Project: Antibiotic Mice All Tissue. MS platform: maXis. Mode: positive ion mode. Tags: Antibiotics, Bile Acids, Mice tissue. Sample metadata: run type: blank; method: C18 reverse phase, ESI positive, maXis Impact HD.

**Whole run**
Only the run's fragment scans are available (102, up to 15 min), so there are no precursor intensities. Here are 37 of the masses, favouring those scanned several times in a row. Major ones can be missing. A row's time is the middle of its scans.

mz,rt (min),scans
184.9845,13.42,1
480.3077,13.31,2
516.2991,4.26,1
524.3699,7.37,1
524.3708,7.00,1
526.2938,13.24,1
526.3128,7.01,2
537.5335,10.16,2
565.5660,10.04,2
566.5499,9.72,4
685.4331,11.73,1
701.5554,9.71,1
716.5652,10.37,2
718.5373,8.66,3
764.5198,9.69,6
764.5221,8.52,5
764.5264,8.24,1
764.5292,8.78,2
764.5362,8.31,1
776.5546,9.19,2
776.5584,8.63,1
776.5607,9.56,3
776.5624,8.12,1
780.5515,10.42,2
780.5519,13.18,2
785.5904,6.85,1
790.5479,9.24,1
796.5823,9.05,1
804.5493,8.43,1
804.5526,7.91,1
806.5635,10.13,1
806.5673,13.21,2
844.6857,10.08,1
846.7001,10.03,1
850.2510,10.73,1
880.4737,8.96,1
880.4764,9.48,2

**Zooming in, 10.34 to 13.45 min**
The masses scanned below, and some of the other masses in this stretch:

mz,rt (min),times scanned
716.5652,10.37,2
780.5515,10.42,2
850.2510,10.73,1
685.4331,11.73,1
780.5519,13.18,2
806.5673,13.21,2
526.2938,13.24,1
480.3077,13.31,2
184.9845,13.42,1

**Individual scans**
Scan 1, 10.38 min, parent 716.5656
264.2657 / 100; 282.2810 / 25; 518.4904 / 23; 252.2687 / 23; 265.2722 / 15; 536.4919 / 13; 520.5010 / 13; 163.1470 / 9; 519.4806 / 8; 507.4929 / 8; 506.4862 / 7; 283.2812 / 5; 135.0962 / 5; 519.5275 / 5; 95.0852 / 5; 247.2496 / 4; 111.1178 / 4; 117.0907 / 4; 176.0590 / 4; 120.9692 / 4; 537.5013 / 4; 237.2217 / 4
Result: A weak lead: HexCer 34:1;O3, C40H77NO9, [M+H]+. Some main peaks are unassigned, so the spectrum may be mixed.

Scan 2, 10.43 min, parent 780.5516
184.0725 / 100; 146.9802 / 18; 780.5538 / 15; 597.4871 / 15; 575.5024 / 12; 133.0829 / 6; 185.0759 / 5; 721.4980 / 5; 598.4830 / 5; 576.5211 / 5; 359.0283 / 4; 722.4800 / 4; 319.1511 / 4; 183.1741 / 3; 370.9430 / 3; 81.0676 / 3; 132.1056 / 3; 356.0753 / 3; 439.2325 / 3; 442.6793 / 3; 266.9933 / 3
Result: Tentative composition C42H80NNaO8P+. Confidence 0.62. Likely class: Glycerophospholipids.
Peaks:
- 780.5538 C42H80NNaO8P+ precursor
- 146.9802 C2H5NaO4P+

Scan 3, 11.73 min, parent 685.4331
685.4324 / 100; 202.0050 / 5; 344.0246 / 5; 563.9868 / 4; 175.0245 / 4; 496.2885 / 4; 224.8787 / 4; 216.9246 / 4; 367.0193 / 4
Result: Tentative composition C42H63NaO4P+. Another ion of the same compound would help confirm this.

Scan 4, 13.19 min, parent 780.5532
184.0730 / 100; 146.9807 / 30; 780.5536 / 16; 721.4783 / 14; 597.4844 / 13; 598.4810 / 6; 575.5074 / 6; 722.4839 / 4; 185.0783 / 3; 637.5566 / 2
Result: Tentative composition C42H80NNaO8P+. Confidence 0.62. Likely class: Glycerophospholipids.
Peaks:
- 780.5536 C42H80NNaO8P+ precursor
- 721.4783 C39H71NaO8P+ (loss of C3H9N)
- 146.9807 C2H5NaO4P+

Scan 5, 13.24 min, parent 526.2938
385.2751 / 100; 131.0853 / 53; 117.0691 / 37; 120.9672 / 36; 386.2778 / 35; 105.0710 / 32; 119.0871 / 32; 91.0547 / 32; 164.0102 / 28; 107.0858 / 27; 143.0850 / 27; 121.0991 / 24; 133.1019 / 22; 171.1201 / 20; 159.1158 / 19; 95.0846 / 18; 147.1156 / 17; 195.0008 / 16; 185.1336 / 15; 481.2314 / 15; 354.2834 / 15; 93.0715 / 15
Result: Tentative composition C27H45NO7P+. Confidence 0.81. Likely class: Glycerophospholipids.
Peaks:
- 481.2314 C25H38O7P+ (loss of C2H7N)
- 385.2751 C25H37O3+ (loss of C2H8NO4P)
- 164.0102 C4H7NO4P+
- 159.1158 C12H15+
- 147.1156 C11H15+
- 143.0850 C11H11+
- 133.1019 C10H13+
- 131.0853 C10H11+
- 120.9672 C2H2O4P+
- 117.0691 C9H9+
- 107.0858 C8H11+
- 95.0846 C7H11+
- 91.0547 C7H7+

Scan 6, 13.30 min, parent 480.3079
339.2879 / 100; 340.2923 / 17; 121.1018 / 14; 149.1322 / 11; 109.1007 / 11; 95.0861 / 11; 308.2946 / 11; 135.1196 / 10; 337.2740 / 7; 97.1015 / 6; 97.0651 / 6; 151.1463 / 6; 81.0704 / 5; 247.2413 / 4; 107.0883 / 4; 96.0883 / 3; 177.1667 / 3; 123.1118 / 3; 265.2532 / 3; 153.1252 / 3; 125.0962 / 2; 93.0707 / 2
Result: Level 3: LPE 18:1 | C23H46NO7P | [M+H]+.
Peaks:
- 339.2879 C21H39O3+ (loss of C2H8NO4P)
- 337.2740 C21H37O3+
- 308.2946 C20H38NO+ (loss of C3H9O6P)
- 247.2413 C18H31+
- 149.1322 C11H17+
- 121.1018 C9H13+
- 109.1007 C8H13+
- 97.1015 C7H13+
- 97.0651 C6H9O+
- 95.0861 C7H11+
- 81.0704 C6H9+

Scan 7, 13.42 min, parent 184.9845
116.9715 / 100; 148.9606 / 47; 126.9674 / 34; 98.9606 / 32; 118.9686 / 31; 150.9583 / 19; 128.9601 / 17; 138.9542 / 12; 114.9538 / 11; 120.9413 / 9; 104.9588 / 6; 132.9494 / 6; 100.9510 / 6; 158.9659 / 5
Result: Likely inorganic or metal-containing ion. Confidence 0.80.

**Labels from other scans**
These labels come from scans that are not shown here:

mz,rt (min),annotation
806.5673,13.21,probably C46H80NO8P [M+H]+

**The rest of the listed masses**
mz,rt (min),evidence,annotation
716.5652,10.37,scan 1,"tentatively HexCer 34:1;O3, C40H77NO9 [M+H]+ (the spectrum may be mixed)"
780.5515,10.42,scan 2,tentatively C42H80NNaO8P+
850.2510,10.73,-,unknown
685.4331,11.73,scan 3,tentatively C42H63NaO4P+
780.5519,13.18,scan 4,tentatively C42H80NNaO8P+
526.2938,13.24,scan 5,tentatively C27H45NO7P+
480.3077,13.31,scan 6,"LPE 18:1, C23H46NO7P [M+H]+"
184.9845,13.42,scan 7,probably an inorganic or metal-containing ion